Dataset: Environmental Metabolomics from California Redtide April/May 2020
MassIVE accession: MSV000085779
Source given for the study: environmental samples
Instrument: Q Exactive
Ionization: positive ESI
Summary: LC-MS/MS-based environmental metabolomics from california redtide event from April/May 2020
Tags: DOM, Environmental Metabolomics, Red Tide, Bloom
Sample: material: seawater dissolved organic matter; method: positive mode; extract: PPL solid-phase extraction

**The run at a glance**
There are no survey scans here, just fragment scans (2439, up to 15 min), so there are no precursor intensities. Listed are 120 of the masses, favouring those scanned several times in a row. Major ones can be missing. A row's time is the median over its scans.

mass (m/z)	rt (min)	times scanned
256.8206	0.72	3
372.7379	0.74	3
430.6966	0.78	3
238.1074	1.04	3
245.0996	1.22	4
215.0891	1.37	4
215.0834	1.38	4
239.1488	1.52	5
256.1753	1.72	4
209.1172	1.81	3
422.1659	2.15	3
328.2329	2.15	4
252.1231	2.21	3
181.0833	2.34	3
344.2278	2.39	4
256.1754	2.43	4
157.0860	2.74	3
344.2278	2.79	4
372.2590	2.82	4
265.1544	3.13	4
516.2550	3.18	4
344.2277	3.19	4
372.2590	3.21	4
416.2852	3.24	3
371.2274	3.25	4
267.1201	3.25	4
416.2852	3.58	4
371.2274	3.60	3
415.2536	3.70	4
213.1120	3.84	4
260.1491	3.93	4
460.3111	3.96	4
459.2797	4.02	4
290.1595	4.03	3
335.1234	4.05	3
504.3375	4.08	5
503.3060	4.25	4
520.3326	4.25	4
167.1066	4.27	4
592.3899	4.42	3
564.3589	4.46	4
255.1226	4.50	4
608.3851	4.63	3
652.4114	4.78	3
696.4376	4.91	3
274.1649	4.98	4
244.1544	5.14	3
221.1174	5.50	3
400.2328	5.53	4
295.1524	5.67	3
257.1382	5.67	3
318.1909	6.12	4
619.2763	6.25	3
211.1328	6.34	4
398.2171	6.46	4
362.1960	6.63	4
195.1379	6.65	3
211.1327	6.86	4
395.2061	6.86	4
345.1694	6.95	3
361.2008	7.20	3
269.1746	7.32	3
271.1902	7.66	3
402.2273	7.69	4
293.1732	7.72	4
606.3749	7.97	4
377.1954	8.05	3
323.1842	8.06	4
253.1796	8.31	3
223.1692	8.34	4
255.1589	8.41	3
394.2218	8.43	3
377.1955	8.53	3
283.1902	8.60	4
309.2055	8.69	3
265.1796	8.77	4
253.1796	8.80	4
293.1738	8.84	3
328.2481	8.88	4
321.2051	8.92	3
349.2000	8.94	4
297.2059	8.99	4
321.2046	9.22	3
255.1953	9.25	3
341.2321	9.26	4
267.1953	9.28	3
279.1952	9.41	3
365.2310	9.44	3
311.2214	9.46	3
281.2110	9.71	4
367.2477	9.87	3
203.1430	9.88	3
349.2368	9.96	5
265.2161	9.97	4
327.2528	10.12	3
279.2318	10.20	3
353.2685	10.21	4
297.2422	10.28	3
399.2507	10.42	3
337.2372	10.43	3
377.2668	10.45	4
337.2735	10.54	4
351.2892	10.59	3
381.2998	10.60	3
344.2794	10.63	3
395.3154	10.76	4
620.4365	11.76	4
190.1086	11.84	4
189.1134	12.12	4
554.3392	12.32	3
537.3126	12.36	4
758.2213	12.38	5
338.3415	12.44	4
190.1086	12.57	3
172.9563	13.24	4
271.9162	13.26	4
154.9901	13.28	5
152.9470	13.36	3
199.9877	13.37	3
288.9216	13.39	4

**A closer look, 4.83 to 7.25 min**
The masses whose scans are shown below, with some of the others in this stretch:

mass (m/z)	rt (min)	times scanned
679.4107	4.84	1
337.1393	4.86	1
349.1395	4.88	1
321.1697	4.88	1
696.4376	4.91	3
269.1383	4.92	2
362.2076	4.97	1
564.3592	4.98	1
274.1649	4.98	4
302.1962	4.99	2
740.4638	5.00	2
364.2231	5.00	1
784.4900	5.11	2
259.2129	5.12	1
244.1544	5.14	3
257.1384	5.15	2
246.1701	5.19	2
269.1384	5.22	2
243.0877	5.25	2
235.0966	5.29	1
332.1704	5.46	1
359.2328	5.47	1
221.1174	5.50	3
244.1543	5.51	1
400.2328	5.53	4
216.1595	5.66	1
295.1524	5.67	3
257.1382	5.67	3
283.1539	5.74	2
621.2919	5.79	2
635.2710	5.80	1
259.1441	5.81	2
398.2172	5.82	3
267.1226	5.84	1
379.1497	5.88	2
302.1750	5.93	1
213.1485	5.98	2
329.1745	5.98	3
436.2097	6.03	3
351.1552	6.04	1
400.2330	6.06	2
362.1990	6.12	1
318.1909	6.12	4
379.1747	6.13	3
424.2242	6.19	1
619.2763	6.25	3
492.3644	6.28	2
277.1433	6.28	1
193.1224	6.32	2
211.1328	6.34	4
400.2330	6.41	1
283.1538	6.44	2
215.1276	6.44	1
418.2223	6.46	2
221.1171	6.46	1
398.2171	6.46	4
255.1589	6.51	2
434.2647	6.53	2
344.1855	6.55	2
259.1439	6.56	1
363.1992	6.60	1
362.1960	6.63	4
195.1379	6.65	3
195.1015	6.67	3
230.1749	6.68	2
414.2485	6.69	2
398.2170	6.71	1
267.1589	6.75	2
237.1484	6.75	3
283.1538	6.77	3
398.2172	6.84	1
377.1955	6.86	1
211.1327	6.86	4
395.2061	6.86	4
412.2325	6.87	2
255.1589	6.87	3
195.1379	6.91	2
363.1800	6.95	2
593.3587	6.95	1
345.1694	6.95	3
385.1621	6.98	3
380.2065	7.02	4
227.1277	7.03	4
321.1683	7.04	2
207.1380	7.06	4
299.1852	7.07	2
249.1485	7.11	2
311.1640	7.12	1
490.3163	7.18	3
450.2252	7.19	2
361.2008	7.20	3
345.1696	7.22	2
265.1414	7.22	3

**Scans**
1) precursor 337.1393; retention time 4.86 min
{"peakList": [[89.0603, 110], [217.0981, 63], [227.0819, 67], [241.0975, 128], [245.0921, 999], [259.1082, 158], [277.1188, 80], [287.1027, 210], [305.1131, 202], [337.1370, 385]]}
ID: The ion is C16H21N2O6+. Estimated probability 0.94.
Peak assignments: 337.1370 precursor; 305.1131 C15H17N2O5+ (CH4O lost); 287.1027 C15H15N2O4+; 277.1188 C14H17N2O4+ (C2H4O2 lost); 259.1082 C14H15N2O3+ (C2H6O3 lost); 245.0921 C13H13N2O3+ (C3H8O3 lost); 241.0975 C14H13N2O2+; 227.0819 C13H11N2O2+; 217.0981 C12H13N2O2+; 89.0603 C4H9O2+

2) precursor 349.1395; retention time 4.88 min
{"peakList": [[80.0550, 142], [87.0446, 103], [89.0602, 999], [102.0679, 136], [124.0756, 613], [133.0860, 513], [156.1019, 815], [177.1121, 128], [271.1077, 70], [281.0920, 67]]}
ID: Likely formula C17H20N2O6 ([M+H]+, ion C17H21N2O6+). Estimated probability 0.81.
Peak assignments: 281.0920 C16H13N2O3+; 271.1077 C15H15N2O3+ (C2H6O3 lost); 156.1019 C8H14NO2+; 124.0756 C7H10NO+; 89.0602 C4H9O2+; 87.0446 C4H7O2+

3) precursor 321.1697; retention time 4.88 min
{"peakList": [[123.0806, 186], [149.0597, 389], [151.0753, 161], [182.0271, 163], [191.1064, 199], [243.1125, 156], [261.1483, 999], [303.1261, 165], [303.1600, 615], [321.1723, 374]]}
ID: The ion is C18H25O5+. Estimated probability 1.00.
Peak assignments: 321.1723 precursor; 303.1600 C18H23O4+ (H2O lost); 261.1483 C16H21O3+ (C2H4O2 lost); 191.1064 C12H15O2+; 151.0753 C9H11O2+; 149.0597 C9H9O2+

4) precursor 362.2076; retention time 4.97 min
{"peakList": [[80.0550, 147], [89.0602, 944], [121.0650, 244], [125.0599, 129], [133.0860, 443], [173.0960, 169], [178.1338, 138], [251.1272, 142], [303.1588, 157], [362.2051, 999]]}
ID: Formula candidates: C19H28N3O4+ 0.86. Top candidate: [M+H]+ of C19H27N3O4. Assuming C19H28N3O4+: fragment formulas: 178.1338 C10H16N3+, 173.0960 C12H13O+, 125.0599 C7H9O2+, 121.0650 C8H9O+. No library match.

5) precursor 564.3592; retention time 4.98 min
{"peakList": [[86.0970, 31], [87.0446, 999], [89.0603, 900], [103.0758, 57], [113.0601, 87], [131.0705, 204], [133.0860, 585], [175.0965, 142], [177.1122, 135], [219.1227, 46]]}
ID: C24H50O13, [M+NH4]+: dodecaethylene glycol or an isomer (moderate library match). OCCOCCOCCOCCOCCOCCOCCOCCOCCOCCOCCOCCO.
Peak assignments: 177.1122 C8H17O4+; 175.0965 C8H15O4+; 131.0705 C6H11O3+; 89.0603 C4H9O2+; 87.0446 C4H7O2+

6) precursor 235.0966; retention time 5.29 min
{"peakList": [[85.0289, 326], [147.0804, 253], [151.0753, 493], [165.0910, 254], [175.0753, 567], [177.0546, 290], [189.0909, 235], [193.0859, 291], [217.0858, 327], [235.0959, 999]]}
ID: The ion is C13H15O4+. Estimated probability 1.00.
Peak assignments: 235.0959 precursor; 217.0858 C13H13O3+ (H2O lost); 193.0859 C11H13O3+ (C2H2O lost); 189.0909 C12H13O2+ (CH2O2 lost); 177.0546 C10H9O3+ (C3H6O lost); 175.0753 C11H11O2+ (C2H4O2 lost); 165.0910 C10H13O2+ (C3H2O2 lost); 151.0753 C9H11O2+ (C4H4O2 lost); 147.0804 C10H11O+ (C3H4O3 lost); 85.0289 C4H5O2+

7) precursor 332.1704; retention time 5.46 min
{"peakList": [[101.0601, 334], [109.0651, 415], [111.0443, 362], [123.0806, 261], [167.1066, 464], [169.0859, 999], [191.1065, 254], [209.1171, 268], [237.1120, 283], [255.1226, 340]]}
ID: Likely formula C15H22O7 ([M+NH4]+, ion C15H26NO7+). Estimated probability 0.93.
Peak assignments: 255.1226 C13H19O5+ (C2H7NO2 lost); 237.1120 C13H17O4+; 209.1171 C12H17O3+; 191.1065 C12H15O2+; 169.0859 C9H13O3+; 167.1066 C10H15O2+; 111.0443 C6H7O2+; 109.0651 C7H9O+; 101.0601 C5H9O2+

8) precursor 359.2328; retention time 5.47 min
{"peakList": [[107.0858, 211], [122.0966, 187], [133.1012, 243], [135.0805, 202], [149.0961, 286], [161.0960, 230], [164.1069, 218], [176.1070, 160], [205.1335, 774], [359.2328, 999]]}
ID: Likely formula C21H30N2O3 ([M+H]+, ion C21H31N2O3+). Estimated probability 0.82.
Peak assignments: 359.2328 precursor; 205.1335 C12H17N2O+; 176.1070 C11H14NO+; 164.1069 C10H14NO+; 161.0960 C11H13O+; 122.0966 C8H12N+; 107.0858 C8H11+

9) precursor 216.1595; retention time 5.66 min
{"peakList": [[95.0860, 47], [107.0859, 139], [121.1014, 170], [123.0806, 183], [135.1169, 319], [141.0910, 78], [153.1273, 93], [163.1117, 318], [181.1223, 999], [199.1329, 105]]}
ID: Likely formula C11H18O3 ([M+NH4]+, ion C11H22NO3+). Estimated probability 0.97.
Peak assignments: 199.1329 C11H19O3+ (NH3 lost); 181.1223 C11H17O2+ (H2O + NH3 lost); 163.1117 C11H15O+ (2 H2O + NH3 lost); 153.1273 C10H17O+ (CH5NO2 lost); 141.0910 C8H13O2+ (C3H9NO lost); 135.1169 C10H15+; 107.0859 C8H11+; 95.0860 C7H11+
Candidates for C11H18O3 [M+NH4]+, with the chance of each: 5-(6-oxoheptyl)oxolan-2-one, CC(=O)CCCCCC1CCC(=O)O1: 0.30; undecane-2,5,10-trione, CC(=O)CCCCC(=O)CCC(C)=O: 0.12; CC(=O)CCCCC1OC(=O)CC1C (in silico): 0.04; other: 0.54

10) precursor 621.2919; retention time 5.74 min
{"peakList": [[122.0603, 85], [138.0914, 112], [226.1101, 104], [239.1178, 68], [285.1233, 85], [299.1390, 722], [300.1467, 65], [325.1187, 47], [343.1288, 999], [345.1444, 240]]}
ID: Likely formula C33H40N4O8 ([M+H]+, ion C33H41N4O8+). Estimated probability 0.97. Likely class: Tetrapyrroles and derivatives.
Peak assignments: 343.1288 C18H19N2O5+; 325.1187 C18H17N2O4+; 299.1390 C17H19N2O3+; 285.1233 C16H17N2O3+; 239.1178 C15H15N2O+; 226.1101 C14H14N2O+•; 138.0914 C8H12NO+; 122.0603 C7H8NO+
Candidates for C33H40N4O8 [M+H]+, with the chance of each: C=CC1=C(C)C(=O)NC1(O)Cc1[nH]c(Cc2[nH]c3c(c2C)C(=O)CC3=C2NC(C(=O)O)C(C)C2CCC(=O)O)c(CC)c1CO: 0.16; C=CC1=C(C)C(=O)NC1(O)Cc1[nH]c(Cc2[nH]c3c(c2C)C(=O)CC3=C2NC(CC(=O)O)C(C)C2CC(=O)O)c(CC)c1CO: 0.04; other: 0.80

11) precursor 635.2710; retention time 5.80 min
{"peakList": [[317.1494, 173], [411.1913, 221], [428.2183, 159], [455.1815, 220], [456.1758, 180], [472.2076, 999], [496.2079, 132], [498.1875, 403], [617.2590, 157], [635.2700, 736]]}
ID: C26H36FN10O8+ fits the precursor's mass; [M+H]+ of C26H35FN10O8. Structure not assigned.
Peak assignments: 635.2700 precursor; 617.2590 C26H34FN10O7+ (H2O lost); 317.1494 C10H18FN8O3+

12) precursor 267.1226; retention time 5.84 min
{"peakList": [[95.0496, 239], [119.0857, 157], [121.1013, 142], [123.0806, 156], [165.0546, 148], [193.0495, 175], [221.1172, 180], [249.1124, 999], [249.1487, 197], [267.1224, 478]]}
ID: The ion is C14H19O5+. Estimated probability 0.98.
Peak assignments: 267.1224 precursor; 249.1124 C14H17O4+ (H2O lost); 221.1172 C13H17O3+ (CH2O2 lost); 193.0495 C10H9O4+ (C4H10O lost); 165.0546 C9H9O3+; 119.0857 C9H11+; 95.0496 C6H7O+

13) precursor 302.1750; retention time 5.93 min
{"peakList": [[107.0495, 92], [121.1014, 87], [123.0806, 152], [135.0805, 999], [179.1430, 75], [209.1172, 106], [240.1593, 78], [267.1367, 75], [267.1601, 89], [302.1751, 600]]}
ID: Likely formula C18H20O3 ([M+NH4]+, ion C18H24NO3+). Estimated probability 0.99.
Peak assignments: 302.1751 precursor; 209.1172 C12H17O3+ (C6H7N lost); 179.1430 C12H19O+; 107.0495 C7H7O+

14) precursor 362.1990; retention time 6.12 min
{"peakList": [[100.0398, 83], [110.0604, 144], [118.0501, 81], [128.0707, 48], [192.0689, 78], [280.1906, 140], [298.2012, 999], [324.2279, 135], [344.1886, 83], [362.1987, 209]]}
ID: Best ion formula, uncertain: C20H28NO5+.

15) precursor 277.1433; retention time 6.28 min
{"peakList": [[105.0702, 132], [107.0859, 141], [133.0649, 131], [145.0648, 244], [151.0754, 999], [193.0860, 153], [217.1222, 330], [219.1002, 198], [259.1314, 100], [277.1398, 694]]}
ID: Precursor loses C2H4O2 to 217.1222. Low-mass fragments fit 145.0648 C10H9O+, 133.0649 C9H9O+, 107.0859 C8H11+, 105.0702 C8H9+. No confident formula. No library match.

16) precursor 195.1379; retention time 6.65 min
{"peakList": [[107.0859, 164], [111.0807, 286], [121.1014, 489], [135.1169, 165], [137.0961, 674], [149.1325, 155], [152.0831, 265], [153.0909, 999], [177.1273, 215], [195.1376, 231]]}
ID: Likely formula C12H18O2 ([M+H]+, ion C12H19O2+). Estimated probability 0.77.
Peak assignments: 195.1376 precursor; 177.1273 C12H17O+ (H2O lost); 153.0909 C9H13O2+ (C3H6 lost); 152.0831 C9H12O2+•; 149.1325 C11H17+ (CH2O2 lost); 135.1169 C10H15+ (C2H4O2 lost); 111.0807 C7H11O+ (C5H8O lost); 107.0859 C8H11+ (C4H8O2 lost)

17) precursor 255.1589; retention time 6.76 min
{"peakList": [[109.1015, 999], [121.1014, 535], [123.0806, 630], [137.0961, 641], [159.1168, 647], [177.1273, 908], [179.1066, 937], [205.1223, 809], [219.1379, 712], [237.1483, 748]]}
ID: Likely formula C14H22O4 ([M+H]+, ion C14H23O4+). Estimated probability 0.86.
Peak assignments: 237.1483 C14H21O3+ (H2O lost); 219.1379 C14H19O2+ (2 H2O lost); 205.1223 C13H17O2+; 179.1066 C11H15O2+ (C3H8O2 lost); 177.1273 C12H17O+ (C2H6O3 lost); 159.1168 C12H15+; 109.1015 C8H13+
Candidates for C14H22O4 [M+H]+, with the chance of each: CC1CCC2C(C)OC3OC4(C)CCC1C32OO4: 0.11; other: 0.89

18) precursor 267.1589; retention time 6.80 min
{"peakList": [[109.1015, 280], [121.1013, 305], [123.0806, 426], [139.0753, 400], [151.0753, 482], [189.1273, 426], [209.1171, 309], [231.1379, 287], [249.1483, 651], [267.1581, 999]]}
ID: Precursor loses H2O to 249.1483, 2 H2O to 231.1379. Low-mass fragments fit 109.1015 C8H13+. No confident formula. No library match.

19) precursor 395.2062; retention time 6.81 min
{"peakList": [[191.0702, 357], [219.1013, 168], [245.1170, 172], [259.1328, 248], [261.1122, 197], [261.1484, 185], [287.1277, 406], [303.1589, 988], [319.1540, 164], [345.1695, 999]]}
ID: Likely formula C21H30O7 ([M+H]+, ion C21H31O7+).

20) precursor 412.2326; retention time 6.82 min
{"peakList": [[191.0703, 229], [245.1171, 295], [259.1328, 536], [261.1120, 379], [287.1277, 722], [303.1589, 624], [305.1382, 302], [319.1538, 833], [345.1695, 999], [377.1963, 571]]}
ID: Elutes with scan 19, and the two masses fit one molecule, C21H30O7, as [M+H]+ there and [M+NH4]+ here. The ion is then C21H34NO7+.

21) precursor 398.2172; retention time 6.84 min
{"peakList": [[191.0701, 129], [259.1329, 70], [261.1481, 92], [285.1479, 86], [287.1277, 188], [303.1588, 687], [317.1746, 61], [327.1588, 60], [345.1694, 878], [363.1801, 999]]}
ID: Likely formula C20H28O7 ([M+NH4]+, ion C20H32NO7+).

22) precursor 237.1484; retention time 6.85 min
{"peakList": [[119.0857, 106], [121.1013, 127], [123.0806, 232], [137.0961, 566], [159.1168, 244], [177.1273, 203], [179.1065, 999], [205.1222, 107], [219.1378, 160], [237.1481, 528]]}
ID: Likely formula C14H20O3 ([M+H]+, ion C14H21O3+). Estimated probability 0.74.
Peak assignments: 237.1481 precursor; 219.1378 C14H19O2+ (H2O lost); 205.1222 C13H17O2+ (CH4O lost); 179.1065 C11H15O2+ (C3H6O lost); 177.1273 C12H17O+ (C2H4O2 lost); 159.1168 C12H15+ (C2H6O3 lost); 119.0857 C9H11+
Candidates for C14H20O3 [M+H]+, with the chance of each: CC(=O)C=C(C)C12OOC(C=C1C)CC2(C)C: 0.37; CC(=O)C=C(C)C12OC1(C)C1OC1CC2(C)C: 0.06; other: 0.57

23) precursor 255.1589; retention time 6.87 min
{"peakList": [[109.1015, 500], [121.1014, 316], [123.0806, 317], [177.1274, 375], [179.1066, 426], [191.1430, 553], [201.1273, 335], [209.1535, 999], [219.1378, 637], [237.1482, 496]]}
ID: Likely formula C14H22O4 ([M+H]+, ion C14H23O4+). Estimated probability 0.86.
Peak assignments: 237.1482 C14H21O3+ (H2O lost); 219.1378 C14H19O2+ (2 H2O lost); 209.1535 C13H21O2+ (CH2O2 lost); 201.1273 C14H17O+ (3 H2O lost); 191.1430 C13H19O+ (CH2O2 + H2O lost); 179.1066 C11H15O2+ (C3H8O2 lost); 177.1274 C12H17O+ (C2H6O3 lost); 109.1015 C8H13+
Candidates for C14H22O4 [M+H]+, with the chance of each: CC1CCC2C(C)OC3OC4(C)CCC1C32OO4: 0.11; other: 0.89

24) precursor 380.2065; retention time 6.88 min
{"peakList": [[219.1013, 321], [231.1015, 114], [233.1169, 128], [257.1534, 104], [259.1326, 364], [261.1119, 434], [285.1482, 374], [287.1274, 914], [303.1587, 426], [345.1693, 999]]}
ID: Likely formula C20H26O6 ([M+NH4]+, ion C20H30NO6+).

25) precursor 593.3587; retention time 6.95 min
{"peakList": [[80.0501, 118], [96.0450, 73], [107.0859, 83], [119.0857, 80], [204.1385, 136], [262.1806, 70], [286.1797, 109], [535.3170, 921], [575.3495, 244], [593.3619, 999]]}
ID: Precursor loses H2O to 575.3495. Formula candidates: C35H49N2O6+ 0.90. Assuming C35H49N2O6+: fragment formulas: 575.3495 C35H47N2O5+, 535.3170 C32H43N2O5+, 262.1806 C16H24NO2+, 204.1385 C13H18NO+, 119.0857 C9H11+, 107.0859 C8H11+, 96.0450 C5H6NO+, 80.0501 C5H6N+. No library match.

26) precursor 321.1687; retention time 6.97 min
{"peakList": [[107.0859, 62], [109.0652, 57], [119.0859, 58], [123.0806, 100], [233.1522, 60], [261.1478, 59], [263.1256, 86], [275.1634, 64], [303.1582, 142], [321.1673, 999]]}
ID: Precursor loses H2O to 303.1582, CH2O2 to 275.1634, C2H4O2 to 261.1478. Low-mass fragments fit 119.0859 C9H11+, 109.0652 C7H9O+, 107.0859 C8H11+. No confident formula. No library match.

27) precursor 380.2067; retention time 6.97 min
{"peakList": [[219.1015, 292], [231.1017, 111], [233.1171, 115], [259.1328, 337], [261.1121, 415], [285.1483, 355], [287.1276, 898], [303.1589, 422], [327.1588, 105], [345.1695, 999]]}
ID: Likely formula C20H26O6 ([M+NH4]+, ion C20H30NO6+). Estimated probability 0.99.
Peak assignments: 287.1276 C17H19O4+; 285.1483 C18H21O3+; 261.1121 C15H17O4+; 259.1328 C16H19O3+; 233.1171 C14H17O3+; 231.1017 C14H15O3+; 219.1015 C13H15O3+

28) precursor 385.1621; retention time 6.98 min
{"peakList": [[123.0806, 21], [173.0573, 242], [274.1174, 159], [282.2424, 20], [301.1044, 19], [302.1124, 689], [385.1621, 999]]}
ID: Best ion formula, uncertain: C20H26NaO6+. Estimated probability 0.73.
Peak assignments: 385.1621 precursor; 302.1124 C15H19NaO5+•; 274.1174 C14H19NaO4+•; 173.0573 C9H10NaO2+

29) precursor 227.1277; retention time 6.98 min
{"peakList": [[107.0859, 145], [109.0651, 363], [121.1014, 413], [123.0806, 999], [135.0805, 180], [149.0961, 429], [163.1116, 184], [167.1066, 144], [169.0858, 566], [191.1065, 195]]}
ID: Likely formula C12H18O4 ([M+H]+, ion C12H19O4+). Estimated probability 0.85.
Peak assignments: 191.1065 C12H15O2+ (2 H2O lost); 169.0858 C9H13O3+ (C3H6O lost); 167.1066 C10H15O2+ (C2H4O2 lost); 163.1116 C11H15O+ (CH2O2 + H2O lost); 109.0651 C7H9O+; 107.0859 C8H11+

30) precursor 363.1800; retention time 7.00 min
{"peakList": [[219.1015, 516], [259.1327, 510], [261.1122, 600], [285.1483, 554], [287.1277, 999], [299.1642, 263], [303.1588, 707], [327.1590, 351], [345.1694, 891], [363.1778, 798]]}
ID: Precursor loses H2O to 345.1694, 2 H2O to 327.1590, C2H4O2 to 303.1588, CH2O2 + H2O to 299.1642. No confident formula. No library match.

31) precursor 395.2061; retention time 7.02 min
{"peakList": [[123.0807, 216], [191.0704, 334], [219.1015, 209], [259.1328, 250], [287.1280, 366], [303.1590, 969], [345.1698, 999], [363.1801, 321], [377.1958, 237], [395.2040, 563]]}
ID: Precursor loses H2O to 377.1958, CH4O to 363.1801. No confident formula. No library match.

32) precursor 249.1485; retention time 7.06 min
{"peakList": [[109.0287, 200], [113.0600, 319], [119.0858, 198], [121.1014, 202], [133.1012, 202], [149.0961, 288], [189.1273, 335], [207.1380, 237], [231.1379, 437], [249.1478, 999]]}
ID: Likely formula C15H20O3 ([M+H]+, ion C15H21O3+). Estimated probability 0.73.
Peak assignments: 249.1478 precursor; 231.1379 C15H19O2+ (H2O lost); 207.1380 C13H19O2+ (C2H2O lost); 189.1273 C13H17O+ (C2H4O2 lost); 119.0858 C9H11+; 113.0600 C6H9O2+; 109.0287 C6H5O2+

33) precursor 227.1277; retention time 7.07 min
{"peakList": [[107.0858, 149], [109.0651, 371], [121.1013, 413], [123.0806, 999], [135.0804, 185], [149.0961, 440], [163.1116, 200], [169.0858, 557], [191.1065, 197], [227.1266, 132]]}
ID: Likely formula C12H18O4 ([M+H]+, ion C12H19O4+). Estimated probability 0.85.
Peak assignments: 227.1266 precursor; 191.1065 C12H15O2+ (2 H2O lost); 169.0858 C9H13O3+ (C3H6O lost); 163.1116 C11H15O+ (CH2O2 + H2O lost); 109.0651 C7H9O+; 107.0858 C8H11+

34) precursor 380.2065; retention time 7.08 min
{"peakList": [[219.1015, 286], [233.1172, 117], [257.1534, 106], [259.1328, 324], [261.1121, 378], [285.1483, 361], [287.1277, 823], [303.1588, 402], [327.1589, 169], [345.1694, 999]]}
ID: Likely formula C20H26O6 ([M+NH4]+, ion C20H30NO6+). Estimated probability 0.99.
Peak assignments: 287.1277 C17H19O4+; 285.1483 C18H21O3+; 261.1121 C15H17O4+; 259.1328 C16H19O3+; 257.1534 C17H21O2+; 233.1172 C14H17O3+; 219.1015 C13H15O3+

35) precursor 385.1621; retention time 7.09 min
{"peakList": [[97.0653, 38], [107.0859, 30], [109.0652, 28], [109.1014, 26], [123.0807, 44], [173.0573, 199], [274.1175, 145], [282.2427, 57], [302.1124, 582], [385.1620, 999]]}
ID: Best ion formula, uncertain: C20H26NaO6+. Estimated probability 0.73.
Peak assignments: 385.1620 precursor; 302.1124 C15H19NaO5+•; 274.1175 C14H19NaO4+•; 173.0573 C9H10NaO2+; 109.1014 C8H13+; 109.0652 C7H9O+; 107.0859 C8H11+; 97.0653 C6H9O+

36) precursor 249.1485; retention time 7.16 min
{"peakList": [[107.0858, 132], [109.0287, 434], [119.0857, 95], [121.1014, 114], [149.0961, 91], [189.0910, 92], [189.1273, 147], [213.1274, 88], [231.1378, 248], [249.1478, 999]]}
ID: Likely formula C15H20O3 ([M+H]+, ion C15H21O3+). Estimated probability 0.83.
Peak assignments: 249.1478 precursor; 231.1378 C15H19O2+ (H2O lost); 213.1274 C15H17O+ (2 H2O lost); 189.1273 C13H17O+ (C2H4O2 lost); 189.0910 C12H13O2+ (C3H8O lost); 119.0857 C9H11+; 109.0287 C6H5O2+; 107.0858 C8H11+

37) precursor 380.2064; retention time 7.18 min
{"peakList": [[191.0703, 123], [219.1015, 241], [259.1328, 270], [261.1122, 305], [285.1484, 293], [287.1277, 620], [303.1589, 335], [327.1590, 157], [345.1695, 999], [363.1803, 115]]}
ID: Likely formula C20H26O6 ([M+NH4]+, ion C20H30NO6+). Estimated probability 0.98.
Peak assignments: 363.1803 C20H27O6+ (NH3 lost); 327.1590 C20H23O4+ (2 H2O + NH3 lost); 287.1277 C17H19O4+; 285.1484 C18H21O3+; 261.1122 C15H17O4+; 259.1328 C16H19O3+; 219.1015 C13H15O3+; 191.0703 C11H11O3+

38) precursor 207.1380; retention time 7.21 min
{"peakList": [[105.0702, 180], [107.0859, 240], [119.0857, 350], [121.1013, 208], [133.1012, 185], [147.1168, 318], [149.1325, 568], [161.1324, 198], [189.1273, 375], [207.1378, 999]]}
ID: Likely formula C13H18O2 ([M+H]+, ion C13H19O2+). Estimated probability 0.75.
Peak assignments: 207.1378 precursor; 189.1273 C13H17O+ (H2O lost); 161.1324 C12H17+ (CH2O2 lost); 149.1325 C11H17+ (C2H2O2 lost); 147.1168 C11H15+ (C2H4O2 lost); 119.0857 C9H11+ (C4H8O2 lost); 107.0859 C8H11+; 105.0702 C8H9+

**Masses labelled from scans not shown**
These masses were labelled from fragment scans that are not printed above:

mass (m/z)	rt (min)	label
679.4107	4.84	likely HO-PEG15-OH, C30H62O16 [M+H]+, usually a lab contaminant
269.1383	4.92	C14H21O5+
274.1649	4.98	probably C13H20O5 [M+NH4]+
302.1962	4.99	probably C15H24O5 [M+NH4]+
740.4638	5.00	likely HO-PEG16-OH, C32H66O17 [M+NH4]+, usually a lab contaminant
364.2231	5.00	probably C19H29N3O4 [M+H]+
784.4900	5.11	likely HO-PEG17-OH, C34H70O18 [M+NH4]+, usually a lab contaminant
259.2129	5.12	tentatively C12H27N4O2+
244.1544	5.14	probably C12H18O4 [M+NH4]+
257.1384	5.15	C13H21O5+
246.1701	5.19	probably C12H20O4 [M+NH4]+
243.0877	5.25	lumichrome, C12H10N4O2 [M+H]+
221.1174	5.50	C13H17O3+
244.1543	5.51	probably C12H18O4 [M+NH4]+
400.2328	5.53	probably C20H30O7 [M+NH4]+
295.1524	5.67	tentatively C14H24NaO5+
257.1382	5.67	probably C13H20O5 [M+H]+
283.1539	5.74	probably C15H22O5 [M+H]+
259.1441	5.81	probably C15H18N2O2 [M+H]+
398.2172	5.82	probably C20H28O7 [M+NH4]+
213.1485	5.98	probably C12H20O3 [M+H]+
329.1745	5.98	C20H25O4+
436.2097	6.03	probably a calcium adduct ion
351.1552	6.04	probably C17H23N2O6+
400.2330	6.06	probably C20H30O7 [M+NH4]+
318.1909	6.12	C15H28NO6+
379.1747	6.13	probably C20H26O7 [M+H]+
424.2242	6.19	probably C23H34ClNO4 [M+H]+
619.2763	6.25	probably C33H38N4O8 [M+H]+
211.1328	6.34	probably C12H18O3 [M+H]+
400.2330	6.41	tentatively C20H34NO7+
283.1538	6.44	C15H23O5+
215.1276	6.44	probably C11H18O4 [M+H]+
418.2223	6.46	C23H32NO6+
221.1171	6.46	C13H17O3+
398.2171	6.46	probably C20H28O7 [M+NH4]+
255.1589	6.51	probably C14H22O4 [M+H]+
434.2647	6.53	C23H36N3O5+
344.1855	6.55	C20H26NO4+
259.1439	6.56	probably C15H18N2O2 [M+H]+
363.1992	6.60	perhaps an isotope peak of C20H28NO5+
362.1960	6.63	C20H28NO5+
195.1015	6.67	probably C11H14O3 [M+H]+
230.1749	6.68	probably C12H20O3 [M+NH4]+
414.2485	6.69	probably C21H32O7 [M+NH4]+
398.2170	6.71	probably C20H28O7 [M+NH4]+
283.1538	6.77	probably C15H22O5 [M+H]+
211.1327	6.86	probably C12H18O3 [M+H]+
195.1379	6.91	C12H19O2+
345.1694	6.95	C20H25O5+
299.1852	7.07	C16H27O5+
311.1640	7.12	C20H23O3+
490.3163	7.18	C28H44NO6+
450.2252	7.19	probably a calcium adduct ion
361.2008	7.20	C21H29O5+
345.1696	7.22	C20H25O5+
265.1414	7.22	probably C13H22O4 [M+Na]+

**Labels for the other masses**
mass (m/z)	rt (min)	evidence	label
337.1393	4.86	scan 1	C16H21N2O6+
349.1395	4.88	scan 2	probably C17H20N2O6 [M+H]+
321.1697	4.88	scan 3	C18H25O5+
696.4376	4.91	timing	probably [M+NH4]+ of the molecule that gives 679.4107 (likely HO-PEG15-OH), usually a lab contaminant
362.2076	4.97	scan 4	unknown
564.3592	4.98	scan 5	tentatively dodecaethylene glycol or an isomer, C24H50O13 [M+NH4]+, usually a lab contaminant
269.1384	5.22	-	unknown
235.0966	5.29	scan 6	C13H15O4+
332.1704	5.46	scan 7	probably C15H22O7 [M+NH4]+
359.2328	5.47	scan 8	probably C21H30N2O3 [M+H]+
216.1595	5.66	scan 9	probably C11H18O3 [M+NH4]+
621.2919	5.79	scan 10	probably C33H40N4O8 [M+H]+
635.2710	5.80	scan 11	probably C26H35FN10O8 [M+H]+
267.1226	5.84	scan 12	C14H19O5+
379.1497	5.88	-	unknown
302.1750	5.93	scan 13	probably C18H20O3 [M+NH4]+
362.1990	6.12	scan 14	tentatively C20H28NO5+
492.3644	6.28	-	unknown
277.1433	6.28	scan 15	unknown
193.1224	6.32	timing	probably [M+H-H2O]+ of the molecule that gives 211.1328 (C12H18O3)
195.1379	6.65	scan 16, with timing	probably [M+H-H2O]+ of the molecule that gives 230.1749 (C12H20O3)
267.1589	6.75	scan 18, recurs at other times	unknown (perhaps background, or a peak's tail)
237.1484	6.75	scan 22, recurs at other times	probably C14H20O3 [M+H]+ (perhaps background, or a peak's tail)
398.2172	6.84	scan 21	probably C20H28O7 [M+NH4]+
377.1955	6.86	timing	probably [M+H-H2O]+ of the molecule that gives 395.2061 (C21H30O7)
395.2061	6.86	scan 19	probably C21H30O7 [M+H]+
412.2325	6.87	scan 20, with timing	probably [M+NH4]+ of the molecule that gives 395.2061 (C21H30O7)
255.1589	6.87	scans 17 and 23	probably C14H22O4 [M+H]+
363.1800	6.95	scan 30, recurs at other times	unknown (perhaps background, or a peak's tail)
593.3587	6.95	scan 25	unknown
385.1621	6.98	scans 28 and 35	tentatively C20H26NaO6+
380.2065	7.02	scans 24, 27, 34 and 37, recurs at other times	probably C20H26O6 [M+NH4]+ (perhaps background, or a peak's tail)
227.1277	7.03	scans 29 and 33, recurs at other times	probably C12H18O4 [M+H]+ (perhaps background, or a peak's tail)
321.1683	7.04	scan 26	unknown
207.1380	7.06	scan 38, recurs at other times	probably C13H18O2 [M+H]+ (perhaps background, or a peak's tail)
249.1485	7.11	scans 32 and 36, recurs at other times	probably C15H20O3 [M+H]+ (perhaps background, or a peak's tail)

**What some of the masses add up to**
- At 4.84 min, 2 masses probably come from one molecule, likely HO-PEG15-OH (C30H62O16), usually a lab contaminant: 679.4107 [M+H]+ and 696.4376 [M+NH4]+.
- At 6.34 min, 2 masses probably come from one molecule, C12H18O3: 211.1328 [M+H]+ and 193.1224 [M+H-H2O]+.
- At 6.68 min, 2 masses probably come from one molecule, C12H20O3: 230.1749 [M+NH4]+ and 195.1379 [M+H-H2O]+.
- At 6.86 min, 3 masses probably come from one molecule, C21H30O7: 395.2061 [M+H]+, 412.2325 [M+NH4]+ and 377.1955 [M+H-H2O]+.